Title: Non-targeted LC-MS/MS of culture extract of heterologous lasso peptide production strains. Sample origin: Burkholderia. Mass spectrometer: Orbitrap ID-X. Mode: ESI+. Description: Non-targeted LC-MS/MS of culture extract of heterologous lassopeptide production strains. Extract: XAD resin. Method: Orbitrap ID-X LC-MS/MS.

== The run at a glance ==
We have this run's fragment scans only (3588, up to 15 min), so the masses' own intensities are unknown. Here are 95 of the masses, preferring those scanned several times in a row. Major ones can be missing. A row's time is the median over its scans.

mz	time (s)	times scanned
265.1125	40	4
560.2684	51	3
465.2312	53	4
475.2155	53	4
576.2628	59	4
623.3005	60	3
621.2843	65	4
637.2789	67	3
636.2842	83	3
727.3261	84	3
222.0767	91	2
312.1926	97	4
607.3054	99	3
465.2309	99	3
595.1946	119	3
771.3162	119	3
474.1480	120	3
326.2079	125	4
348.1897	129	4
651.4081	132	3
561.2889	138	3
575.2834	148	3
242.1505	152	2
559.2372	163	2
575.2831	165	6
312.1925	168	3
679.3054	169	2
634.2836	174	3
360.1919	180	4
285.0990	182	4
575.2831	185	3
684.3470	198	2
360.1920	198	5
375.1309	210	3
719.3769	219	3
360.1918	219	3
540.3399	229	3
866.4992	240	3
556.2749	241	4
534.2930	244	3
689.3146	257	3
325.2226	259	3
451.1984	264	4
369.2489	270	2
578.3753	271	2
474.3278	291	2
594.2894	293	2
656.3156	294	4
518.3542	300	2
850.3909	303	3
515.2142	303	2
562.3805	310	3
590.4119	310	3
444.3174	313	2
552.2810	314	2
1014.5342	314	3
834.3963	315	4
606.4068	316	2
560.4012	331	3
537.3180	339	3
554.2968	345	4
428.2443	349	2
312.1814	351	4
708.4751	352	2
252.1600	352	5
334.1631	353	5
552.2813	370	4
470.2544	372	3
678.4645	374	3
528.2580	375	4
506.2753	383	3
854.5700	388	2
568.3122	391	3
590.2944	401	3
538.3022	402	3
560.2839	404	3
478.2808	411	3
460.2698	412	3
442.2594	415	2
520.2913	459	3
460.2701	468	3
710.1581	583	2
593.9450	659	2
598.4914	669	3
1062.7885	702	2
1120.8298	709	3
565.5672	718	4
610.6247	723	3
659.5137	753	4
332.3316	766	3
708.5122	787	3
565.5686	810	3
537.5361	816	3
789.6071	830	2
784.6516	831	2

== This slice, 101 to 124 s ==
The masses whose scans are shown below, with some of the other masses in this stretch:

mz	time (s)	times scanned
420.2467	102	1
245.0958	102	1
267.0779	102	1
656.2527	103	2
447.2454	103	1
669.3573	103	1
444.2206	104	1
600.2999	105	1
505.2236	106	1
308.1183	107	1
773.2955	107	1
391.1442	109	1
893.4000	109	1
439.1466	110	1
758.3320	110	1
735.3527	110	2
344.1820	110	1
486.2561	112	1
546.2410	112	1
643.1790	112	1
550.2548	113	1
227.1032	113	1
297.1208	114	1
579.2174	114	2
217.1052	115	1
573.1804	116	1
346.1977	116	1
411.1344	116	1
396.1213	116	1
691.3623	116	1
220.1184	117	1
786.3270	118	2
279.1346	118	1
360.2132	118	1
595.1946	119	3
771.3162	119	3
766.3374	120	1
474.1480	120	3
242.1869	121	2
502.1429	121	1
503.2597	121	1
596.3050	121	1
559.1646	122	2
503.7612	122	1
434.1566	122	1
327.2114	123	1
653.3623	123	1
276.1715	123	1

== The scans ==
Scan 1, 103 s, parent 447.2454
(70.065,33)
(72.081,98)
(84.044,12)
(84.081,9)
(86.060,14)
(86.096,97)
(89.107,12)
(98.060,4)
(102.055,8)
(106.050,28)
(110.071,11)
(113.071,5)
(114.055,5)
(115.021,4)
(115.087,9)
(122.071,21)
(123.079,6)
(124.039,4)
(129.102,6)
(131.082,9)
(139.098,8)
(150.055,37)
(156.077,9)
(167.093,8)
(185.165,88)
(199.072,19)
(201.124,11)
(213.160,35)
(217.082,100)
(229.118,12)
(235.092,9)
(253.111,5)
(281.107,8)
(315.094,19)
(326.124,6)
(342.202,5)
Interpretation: Ion C19H35N4O8+, likely [M+H]+ of C19H34N4O8; structure open.
Structure candidates for C19H34N4O8 [M+H]+, most likely first:
- CCC(C)C(N)C(=O)NC(C(=O)NC(CCC(=O)O)C(=O)NC(CO)C(=O)O)C(C)C (in silico), p=0.19
- other, p=0.81
Peak assignments:
- 342.202 = C16H28N3O5+ loss of C3H7NO3
- 315.094 = C13H17NO8+•
- 235.092 = C8H15N2O6+
- 229.118 = C10H17N2O4+
- 217.082 = C8H13N2O5+
- 213.160 = C11H21N2O2+
- 201.124 = C9H17N2O3+
- 199.072 = C8H11N2O4+
- 185.165 = C10H21N2O+
- 167.093 = C7H11N4O+
- 156.077 = C6H10N3O2+
- 150.055 = C8H8NO2+
- 139.098 = C6H11N4+
- 131.082 = C5H11N2O2+
- 129.102 = C6H13N2O+
- 124.039 = C6H6NO2+
- 122.071 = C6H8N3+
- 115.087 = C5H11N2O+
- 114.055 = C5H8NO2+
- 113.071 = C5H9N2O+
- 110.071 = C5H8N3+
- 106.050 = C3H8NO3+
- 102.055 = C4H8NO2+
- 98.060 = C5H8NO+
- 89.107 = C4H13N2+
- 86.096 = C5H12N+
- 86.060 = C4H8NO+
- 84.081 = C5H10N+
- 84.044 = C4H6NO+
- 72.081 = C4H10N+
- 70.065 = C4H8N+

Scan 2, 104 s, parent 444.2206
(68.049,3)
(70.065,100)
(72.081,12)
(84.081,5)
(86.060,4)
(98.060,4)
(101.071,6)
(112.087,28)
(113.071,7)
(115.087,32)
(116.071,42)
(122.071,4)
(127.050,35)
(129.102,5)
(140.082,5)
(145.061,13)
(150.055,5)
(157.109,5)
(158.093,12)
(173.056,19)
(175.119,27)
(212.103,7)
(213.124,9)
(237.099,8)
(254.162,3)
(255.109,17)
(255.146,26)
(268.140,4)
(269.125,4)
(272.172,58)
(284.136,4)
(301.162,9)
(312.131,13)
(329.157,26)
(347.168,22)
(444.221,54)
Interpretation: Best ion formula, uncertain: C17H30N7O7+.
Peak assignments:
- 444.221 = C17H30N7O7+ precursor
- 347.168 = C12H23N6O6+ loss of C5H7NO
- 329.157 = C12H21N6O5+ loss of C5H9NO2
- 312.131 = C12H18N5O5+ loss of C5H12N2O2
- 301.162 = C11H21N6O4+ loss of C6H9NO3
- 284.136 = C11H18N5O4+ loss of C6H12N2O3
- 272.172 = C11H22N5O3+ loss of C6H8N2O4
- 255.146 = C11H19N4O3+ loss of C6H11N3O4
- 255.109 = C10H15N4O4+ loss of C7H15N3O3
- 237.099 = C10H13N4O3+
- 213.124 = C10H17N2O3+
- 212.103 = C9H14N3O3+
- 175.119 = C6H15N4O2+
- 173.056 = C6H9N2O4+
- 158.093 = C6H12N3O2+
- 157.109 = C6H13N4O+
- 150.055 = C8H8NO2+
- 145.061 = C5H9N2O3+
- 140.082 = C6H10N3O+
- 129.102 = C6H13N2O+
- 127.050 = C5H7N2O2+
- 116.071 = C5H10NO2+
- 115.087 = C5H11N2O+
- 113.071 = C5H9N2O+
- 112.087 = C5H10N3+
- 101.071 = C4H9N2O+
- 84.081 = C5H10N+
- 72.081 = C4H10N+
- 70.065 = C4H8N+

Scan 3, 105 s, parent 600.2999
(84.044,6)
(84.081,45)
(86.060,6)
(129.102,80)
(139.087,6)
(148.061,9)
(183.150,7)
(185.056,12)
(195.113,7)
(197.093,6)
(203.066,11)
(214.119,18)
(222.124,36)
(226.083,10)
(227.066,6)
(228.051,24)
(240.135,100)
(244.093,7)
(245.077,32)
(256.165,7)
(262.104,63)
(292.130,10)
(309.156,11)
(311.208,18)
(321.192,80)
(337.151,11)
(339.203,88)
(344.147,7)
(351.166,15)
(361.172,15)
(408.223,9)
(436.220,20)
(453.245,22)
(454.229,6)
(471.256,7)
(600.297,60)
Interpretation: Ion C25H42N7O10+, likely [M+H]+ of C25H41N7O10; structure open. Likely class: Peptidomimetics.
Structure candidates for C25H41N7O10 [M+H]+, most likely first:
- CC(C)C(NC(=O)C(CCCCN)NC(=O)C1CCC(=O)N1)C(=O)NC(CC(N)=O)C(=O)NC(CCC(=O)O)C(=O)O (in silico), p=0.15
- other, p=0.85
Peak assignments:
- 600.297 = C25H42N7O10+ precursor
- 471.256 = C20H35N6O7+ loss of C5H7NO3
- 454.229 = C20H32N5O7+ loss of C5H10N2O3
- 436.220 = C20H30N5O6+ loss of C5H12N2O4
- 361.172 = C14H25N4O7+
- 351.166 = C16H23N4O5+
- 339.203 = C16H27N4O4+
- 337.151 = C15H21N4O5+
- 321.192 = C16H25N4O3+
- 311.208 = C15H27N4O3+
- 309.156 = C14H21N4O4+
- 262.104 = C9H16N3O6+
- 256.165 = C12H22N3O3+
- 245.077 = C9H13N2O6+
- 240.135 = C11H18N3O3+
- 228.051 = C9H10NO6+
- 227.066 = C9H11N2O5+
- 226.083 = C9H12N3O4+
- 222.124 = C11H16N3O2+
- 214.119 = C9H16N3O3+
- 203.066 = C7H11N2O5+
- 197.093 = C9H13N2O3+
- 195.113 = C10H15N2O2+
- 185.056 = C7H9N2O4+
- 183.150 = C10H19N2O+
- 148.061 = C5H10NO4+
- 139.087 = C7H11N2O+
- 129.102 = C6H13N2O+
- 86.060 = C4H8NO+
- 84.081 = C5H10N+
- 84.044 = C4H6NO+

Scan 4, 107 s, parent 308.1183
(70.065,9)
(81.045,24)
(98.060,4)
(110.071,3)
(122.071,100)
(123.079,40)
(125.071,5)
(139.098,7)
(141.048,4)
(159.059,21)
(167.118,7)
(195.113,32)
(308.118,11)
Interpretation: Ion formula C13H18N5O2S+; adduct and structure open.
Peak assignments:
- 308.118 = C13H18N5O2S+ precursor
- 195.113 = C10H15N2O2+ loss of C3H3N3S
- 167.118 = C9H15N2O+ loss of C4H3N3OS
- 159.059 = C6H11N2OS+ loss of C7H7N3O
- 139.098 = C6H11N4+ loss of C7H7NO2S
- 125.071 = C6H9N2O+ loss of C7H9N3OS
- 123.079 = C6H9N3+•
- 122.071 = C6H8N3+ loss of C7H10N2O2S
- 98.060 = C5H8NO+
- 81.045 = C4H5N2+
- 70.065 = C4H8N+

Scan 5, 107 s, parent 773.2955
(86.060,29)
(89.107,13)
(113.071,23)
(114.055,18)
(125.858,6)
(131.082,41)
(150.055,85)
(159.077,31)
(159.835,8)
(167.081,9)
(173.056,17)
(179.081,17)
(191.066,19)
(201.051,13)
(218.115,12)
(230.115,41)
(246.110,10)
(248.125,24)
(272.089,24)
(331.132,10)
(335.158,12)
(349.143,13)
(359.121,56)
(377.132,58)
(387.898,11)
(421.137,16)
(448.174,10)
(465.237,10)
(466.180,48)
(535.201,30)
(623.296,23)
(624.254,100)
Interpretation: Small ions: 173.056 C6H9N2O4+, 167.081 C8H11N2O2+, 159.077 C6H11N2O3+, 131.082 C5H11N2O2+, 114.055 C5H8NO2+, 113.071 C5H9N2O+, 89.107 C4H13N2+, 86.060 C4H8NO+. Formula: undetermined. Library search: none.

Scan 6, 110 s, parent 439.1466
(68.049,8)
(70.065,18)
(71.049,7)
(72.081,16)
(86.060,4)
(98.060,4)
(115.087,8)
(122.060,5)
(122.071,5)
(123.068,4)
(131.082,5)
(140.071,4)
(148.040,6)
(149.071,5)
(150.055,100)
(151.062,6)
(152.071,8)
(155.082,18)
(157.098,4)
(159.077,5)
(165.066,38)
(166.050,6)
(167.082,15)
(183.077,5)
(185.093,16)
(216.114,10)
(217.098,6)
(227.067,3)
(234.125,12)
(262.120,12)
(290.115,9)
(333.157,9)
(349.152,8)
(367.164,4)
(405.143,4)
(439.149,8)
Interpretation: Small ions: 167.082 C8H11N2O2+, 159.077 C6H11N2O3+, 155.082 C7H11N2O2+, 152.071 C8H10NO2+, 122.060 C7H8NO+, 115.087 C5H11N2O+, 72.081 C4H10N+, 71.049 C4H7O+, 70.065 C4H8N+, 68.049 C4H6N+. Often a marker: 70.065 (proline immonium); isomers are possible. Formula: undetermined. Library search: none.

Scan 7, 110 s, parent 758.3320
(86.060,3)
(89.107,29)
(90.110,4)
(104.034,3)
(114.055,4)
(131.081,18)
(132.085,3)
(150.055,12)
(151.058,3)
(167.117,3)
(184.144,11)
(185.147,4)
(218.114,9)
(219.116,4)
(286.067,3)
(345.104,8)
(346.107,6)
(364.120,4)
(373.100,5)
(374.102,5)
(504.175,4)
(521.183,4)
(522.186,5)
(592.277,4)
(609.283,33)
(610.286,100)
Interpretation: Best formula C39H44FN7O8 as [M+H]+; not identified further.
Peak assignments:
- 610.286 = C31H40N5O8+ loss of C8H5FN2
- 373.100 = C22H14FN2O3+
- 218.114 = C8H16N3O4+
- 184.144 = C9H18N3O+
- 150.055 = C8H8NO2+
- 131.081 = C5H11N2O2+
- 89.107 = C4H13N2+

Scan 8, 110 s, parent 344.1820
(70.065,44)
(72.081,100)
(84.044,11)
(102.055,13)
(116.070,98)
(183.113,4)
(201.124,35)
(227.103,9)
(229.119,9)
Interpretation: Ion C15H26N3O6+, likely [M+H]+ of C15H25N3O6; structure open. Likely class: Carboxylic acids and derivatives.
Structure candidates for C15H25N3O6 [M+H]+, most likely first:
- Val-Glu-Pro, CC(C)C(N)C(=O)NC(CCC(=O)O)C(=O)N1CCCC1C(=O)O, p=0.38
- Glu-Val-Pro, CC(C)C(NC(=O)C(N)CCC(=O)O)C(=O)N1CCCC1C(=O)O, p=0.11
- other, p=0.51
Peak assignments:
- 229.119 = C10H17N2O4+ loss of C5H9NO2
- 227.103 = C10H15N2O4+ loss of C5H11NO2
- 201.124 = C9H17N2O3+ loss of C6H9NO3
- 116.070 = C5H10NO2+
- 102.055 = C4H8NO2+
- 84.044 = C4H6NO+
- 72.081 = C4H10N+
- 70.065 = C4H8N+

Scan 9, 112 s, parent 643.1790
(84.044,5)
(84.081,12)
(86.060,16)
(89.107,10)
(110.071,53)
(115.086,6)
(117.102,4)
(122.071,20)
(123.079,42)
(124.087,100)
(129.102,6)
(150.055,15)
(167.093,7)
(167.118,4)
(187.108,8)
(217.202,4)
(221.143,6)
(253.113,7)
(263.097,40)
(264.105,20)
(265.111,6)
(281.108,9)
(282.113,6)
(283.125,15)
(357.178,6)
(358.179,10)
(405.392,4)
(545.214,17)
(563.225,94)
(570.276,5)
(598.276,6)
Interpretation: Small ions: 167.093 C7H11N4O+, 129.102 C6H13N2O+, 124.087 C6H10N3+, 122.071 C6H8N3+, 115.086 C5H11N2O+, 110.071 C5H8N3+, 89.107 C4H13N2+, 86.060 C4H8NO+, 84.081 C5H10N+, 84.044 C4H6NO+. Often a marker: 110.071 (histidine immonium); isomers are possible. Formula: undetermined. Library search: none.

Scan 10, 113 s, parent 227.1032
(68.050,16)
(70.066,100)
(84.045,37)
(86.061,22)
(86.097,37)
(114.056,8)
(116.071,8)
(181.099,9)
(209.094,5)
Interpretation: Ion formula C10H15N2O4+; adduct and structure open. Likely class: Carboxylic acids and derivatives. May be an in-source fragment.
Peak assignments:
- 116.071 = C5H10NO2+ loss of C5H5NO2
- 114.056 = C5H8NO2+ loss of C5H7NO2
- 86.097 = C5H12N+ loss of C5H3NO4
- 86.061 = C4H8NO+ loss of C6H7NO3
- 84.045 = C4H6NO+ loss of C6H9NO3
- 70.066 = C4H8N+ loss of C6H7NO4
- 68.050 = C4H6N+ loss of C6H9NO4

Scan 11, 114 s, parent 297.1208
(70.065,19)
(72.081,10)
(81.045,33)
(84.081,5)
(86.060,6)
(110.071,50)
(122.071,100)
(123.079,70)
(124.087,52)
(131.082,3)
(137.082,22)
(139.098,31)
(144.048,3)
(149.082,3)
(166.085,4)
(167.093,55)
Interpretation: Small ions: 167.093 C7H11N4O+, 139.098 C6H11N4+, 137.082 C6H9N4+, 124.087 C6H10N3+, 122.071 C6H8N3+, 110.071 C5H8N3+, 86.060 C4H8NO+, 84.081 C5H10N+, 81.045 C4H5N2+, 72.081 C4H10N+, 70.065 C4H8N+. Often a marker: 110.071 (histidine immonium), 70.065 (proline immonium); isomers are possible. Tentative formulas, best first: C12H17N4O5+ 0.13. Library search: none.

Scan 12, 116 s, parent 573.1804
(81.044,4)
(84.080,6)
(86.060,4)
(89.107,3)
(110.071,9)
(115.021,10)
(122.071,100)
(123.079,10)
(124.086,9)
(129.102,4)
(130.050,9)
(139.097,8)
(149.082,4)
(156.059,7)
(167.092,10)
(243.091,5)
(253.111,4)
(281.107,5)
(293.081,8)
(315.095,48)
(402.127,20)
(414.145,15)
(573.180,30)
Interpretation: Small ions: 167.092 C7H11N4O+, 139.097 C6H11N4+, 130.050 C5H8NO3+, 124.086 C6H10N3+, 122.071 C6H8N3+, 110.071 C5H8N3+, 84.080 C5H10N+. Formula: undetermined. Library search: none.

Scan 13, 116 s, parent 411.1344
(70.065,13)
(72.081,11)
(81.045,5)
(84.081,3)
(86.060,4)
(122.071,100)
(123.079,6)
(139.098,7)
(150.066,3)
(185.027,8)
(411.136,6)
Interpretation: Small ions: 139.098 C6H11N4+, 122.071 C6H8N3+, 72.081 C4H10N+, 70.065 C4H8N+. Tentative formulas, best first: C17H23N4O6S+ 0.48. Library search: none.

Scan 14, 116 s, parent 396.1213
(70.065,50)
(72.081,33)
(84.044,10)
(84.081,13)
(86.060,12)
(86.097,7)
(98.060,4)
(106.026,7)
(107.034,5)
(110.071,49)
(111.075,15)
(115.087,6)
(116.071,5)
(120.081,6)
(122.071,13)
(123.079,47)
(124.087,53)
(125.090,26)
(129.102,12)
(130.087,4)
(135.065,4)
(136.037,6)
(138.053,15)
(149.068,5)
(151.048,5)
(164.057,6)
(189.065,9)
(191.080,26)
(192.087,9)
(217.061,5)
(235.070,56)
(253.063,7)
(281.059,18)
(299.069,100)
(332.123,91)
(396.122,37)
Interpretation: Ion formula C15H23N3NaO6S+; adduct and structure open. This ion alone may not settle the call.
Peak assignments:
- 396.122 = C15H23N3NaO6S+ precursor
- 332.123 = C14H19N3NaO5+ loss of CH4OS
- 299.069 = C12H15N2O5S+ loss of C3H8NNaO
- 281.059 = C12H13N2O4S+
- 253.063 = C9H14N2NaO3S+ loss of C6H9NO3
- 235.070 = C9H12N2NaO4+ loss of C6H11NO2S
- 192.087 = C7H14NO5+
- 191.080 = C8H12N2NaO2+
- 189.065 = C8H10N2NaO2+
- 151.048 = C5H8N2NaO2+
- 149.068 = C6H10N2NaO+
- 138.053 = C5H9NNaO2+
- 136.037 = C5H7NNaO2+
- 135.065 = C5H11O4+
- 129.102 = C6H13N2O+
- 124.087 = C6H10N3+
- 123.079 = C6H9N3+•
- 122.071 = C6H8N3+
- 120.081 = C8H10N+
- 116.071 = C5H10NO2+
- 115.087 = C5H11N2O+
- 110.071 = C5H8N3+
- 107.034 = C3H7O4+
- 106.026 = C4H5NNaO+
- 98.060 = C5H8NO+
- 86.097 = C5H12N+
- 86.060 = C4H8NO+
- 84.081 = C5H10N+
- 84.044 = C4H6NO+
- 72.081 = C4H10N+
- 70.065 = C4H8N+

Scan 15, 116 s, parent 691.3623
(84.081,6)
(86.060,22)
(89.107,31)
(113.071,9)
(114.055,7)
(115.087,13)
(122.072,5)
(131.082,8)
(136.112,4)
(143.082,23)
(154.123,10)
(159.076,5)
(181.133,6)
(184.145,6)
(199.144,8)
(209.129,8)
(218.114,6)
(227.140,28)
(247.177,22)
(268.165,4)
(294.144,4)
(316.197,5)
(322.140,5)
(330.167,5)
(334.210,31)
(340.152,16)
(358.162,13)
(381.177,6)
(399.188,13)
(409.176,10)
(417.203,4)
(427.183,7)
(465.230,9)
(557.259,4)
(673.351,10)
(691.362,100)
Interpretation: Precursor loses H2O to 673.351. Small ions: 159.076 C6H11N2O3+, 154.123 C9H16NO+, 143.082 C6H11N2O2+, 136.112 C9H14N+, 131.082 C5H11N2O2+, 122.072 C6H8N3+, 115.087 C5H11N2O+, 114.055 C5H8NO2+, 113.071 C5H9N2O+, 89.107 C4H13N2+, 86.060 C4H8NO+, 84.081 C5H10N+. Often a marker: 84.081 (lysine or pipecolate immonium); isomers are possible. Formula: undetermined. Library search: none.

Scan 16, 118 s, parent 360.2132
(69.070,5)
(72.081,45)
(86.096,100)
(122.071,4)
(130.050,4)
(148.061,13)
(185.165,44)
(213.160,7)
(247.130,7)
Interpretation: Ion C16H30N3O6+, likely [M+H]+ of C16H29N3O6; structure open.
Structure candidates for C16H29N3O6 [M+H]+, most likely first:
- Ile-Val-Glu, CCC(C)C(N)C(=O)NC(C(=O)NC(CCC(=O)O)C(=O)O)C(C)C, p=0.48
- Leu-Val-Glu, CC(C)CC(N)C(=O)NC(C(=O)NC(CCC(=O)O)C(=O)O)C(C)C, p=0.06
- Val-Ile-Glu, CCC(C)C(NC(=O)C(N)C(C)C)C(=O)NC(CCC(=O)O)C(=O)O, p=0.04
- other, p=0.42
Peak assignments:
- 247.130 = C10H19N2O5+ loss of C6H11NO
- 213.160 = C11H21N2O2+ loss of C5H9NO4
- 185.165 = C10H21N2O+ loss of C6H9NO5
- 148.061 = C5H10NO4+
- 86.096 = C5H12N+
- 72.081 = C4H10N+
- 69.070 = C5H9+

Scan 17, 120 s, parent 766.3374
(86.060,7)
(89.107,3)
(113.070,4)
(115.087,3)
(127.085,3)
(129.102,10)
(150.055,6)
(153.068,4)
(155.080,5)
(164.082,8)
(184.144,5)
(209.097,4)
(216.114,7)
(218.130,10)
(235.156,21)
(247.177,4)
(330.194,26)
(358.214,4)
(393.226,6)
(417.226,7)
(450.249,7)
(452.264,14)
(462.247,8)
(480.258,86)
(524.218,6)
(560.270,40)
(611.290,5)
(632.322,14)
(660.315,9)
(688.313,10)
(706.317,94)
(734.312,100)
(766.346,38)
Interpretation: Small ions: 129.102 C6H13N2O+, 86.060 C4H8NO+. Formula: undetermined. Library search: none.

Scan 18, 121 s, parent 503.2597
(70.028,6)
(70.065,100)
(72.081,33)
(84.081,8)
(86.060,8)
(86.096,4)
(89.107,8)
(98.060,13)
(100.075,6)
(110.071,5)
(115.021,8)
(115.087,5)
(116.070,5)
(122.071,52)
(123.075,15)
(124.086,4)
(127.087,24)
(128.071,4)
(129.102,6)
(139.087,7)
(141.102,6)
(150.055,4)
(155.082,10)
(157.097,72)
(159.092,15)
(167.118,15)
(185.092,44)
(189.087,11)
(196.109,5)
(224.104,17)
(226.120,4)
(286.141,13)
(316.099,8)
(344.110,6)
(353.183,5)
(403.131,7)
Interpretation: Small ions: 167.118 C9H15N2O+, 159.092 C10H11N2+, 157.097 C7H13N2O2+, 155.082 C7H11N2O2+, 141.102 C7H13N2O+, 139.087 C7H11N2O+, 129.102 C6H13N2O+, 127.087 C6H11N2O+, 122.071 C6H8N3+, 116.070 C5H10NO2+, 100.075 C5H10NO+, 98.060 C5H8NO+, 89.107 C4H13N2+, 86.060 C4H8NO+, 84.081 C5H10N+, 72.081 C4H10N+, 70.065 C4H8N+, 70.028 C3H4NO+. Often a marker: 70.065 (proline immonium); isomers are possible. Formula: undetermined. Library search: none.

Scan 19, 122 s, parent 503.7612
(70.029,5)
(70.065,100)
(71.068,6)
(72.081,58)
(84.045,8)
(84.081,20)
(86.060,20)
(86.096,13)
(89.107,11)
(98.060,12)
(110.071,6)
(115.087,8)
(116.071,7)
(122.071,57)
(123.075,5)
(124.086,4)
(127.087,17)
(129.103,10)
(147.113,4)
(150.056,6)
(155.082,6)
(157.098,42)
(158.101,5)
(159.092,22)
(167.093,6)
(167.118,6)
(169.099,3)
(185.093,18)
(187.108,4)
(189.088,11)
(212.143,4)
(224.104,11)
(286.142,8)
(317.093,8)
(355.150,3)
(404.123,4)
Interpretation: Small ions: 167.118 C9H15N2O+, 159.092 C10H11N2+, 157.098 C7H13N2O2+, 155.082 C7H11N2O2+, 129.103 C6H13N2O+, 127.087 C6H11N2O+, 122.071 C6H8N3+, 116.071 C5H10NO2+, 115.087 C5H11N2O+, 110.071 C5H8N3+, 98.060 C5H8NO+, 89.107 C4H13N2+, 86.096 C5H12N+, 86.060 C4H8NO+, 84.081 C5H10N+, 84.045 C4H6NO+, 72.081 C4H10N+, 70.065 C4H8N+, 70.029 C3H4NO+. Often a marker: 159.092 (tryptophan immonium), 84.081 (lysine or pipecolate immonium), 70.065 (proline immonium); isomers are possible. Formula: undetermined. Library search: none.

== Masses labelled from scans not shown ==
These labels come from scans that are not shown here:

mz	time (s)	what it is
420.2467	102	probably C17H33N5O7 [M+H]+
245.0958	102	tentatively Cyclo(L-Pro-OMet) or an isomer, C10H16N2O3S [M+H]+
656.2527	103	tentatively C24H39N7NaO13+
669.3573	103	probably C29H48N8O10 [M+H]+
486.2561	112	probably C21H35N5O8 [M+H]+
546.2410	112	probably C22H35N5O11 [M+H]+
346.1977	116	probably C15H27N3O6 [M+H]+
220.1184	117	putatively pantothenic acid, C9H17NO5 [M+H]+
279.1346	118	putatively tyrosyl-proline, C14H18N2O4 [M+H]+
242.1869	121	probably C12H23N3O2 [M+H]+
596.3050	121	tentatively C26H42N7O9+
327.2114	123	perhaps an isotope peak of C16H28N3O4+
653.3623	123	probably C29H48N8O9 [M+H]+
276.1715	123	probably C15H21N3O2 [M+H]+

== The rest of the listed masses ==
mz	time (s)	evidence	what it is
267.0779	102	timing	probably [M+Na]+ of the molecule that gives 245.0958 (tentatively Cyclo(L-Pro-OMet) or an isomer)
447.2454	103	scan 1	probably C19H34N4O8 [M+H]+
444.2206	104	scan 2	tentatively C17H30N7O7+
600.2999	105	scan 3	probably C25H41N7O10 [M+H]+
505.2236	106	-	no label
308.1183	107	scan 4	C13H18N5O2S+
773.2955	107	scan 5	no label
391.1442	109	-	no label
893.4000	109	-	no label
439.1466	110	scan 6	no label
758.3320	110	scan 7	probably C39H44FN7O8 [M+H]+
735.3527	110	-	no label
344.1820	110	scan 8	probably C15H25N3O6 [M+H]+
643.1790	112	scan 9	no label
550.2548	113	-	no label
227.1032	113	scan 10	C10H15N2O4+
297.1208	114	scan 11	no label
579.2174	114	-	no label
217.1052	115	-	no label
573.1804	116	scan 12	no label
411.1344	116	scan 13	no label
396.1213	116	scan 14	probably C15H23N3NaO6S+
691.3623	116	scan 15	no label
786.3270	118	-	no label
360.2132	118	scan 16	probably C16H29N3O6 [M+H]+
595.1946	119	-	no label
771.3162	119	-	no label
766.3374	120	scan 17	no label
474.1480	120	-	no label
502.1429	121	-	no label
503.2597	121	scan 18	no label
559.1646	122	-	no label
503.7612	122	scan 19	no label
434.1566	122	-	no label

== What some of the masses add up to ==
- At 102 s, 2 masses probably come from one molecule, tentatively Cyclo(L-Pro-OMet) or an isomer (C10H16N2O3S): 245.0958 [M+H]+ and 267.0779 [M+Na]+.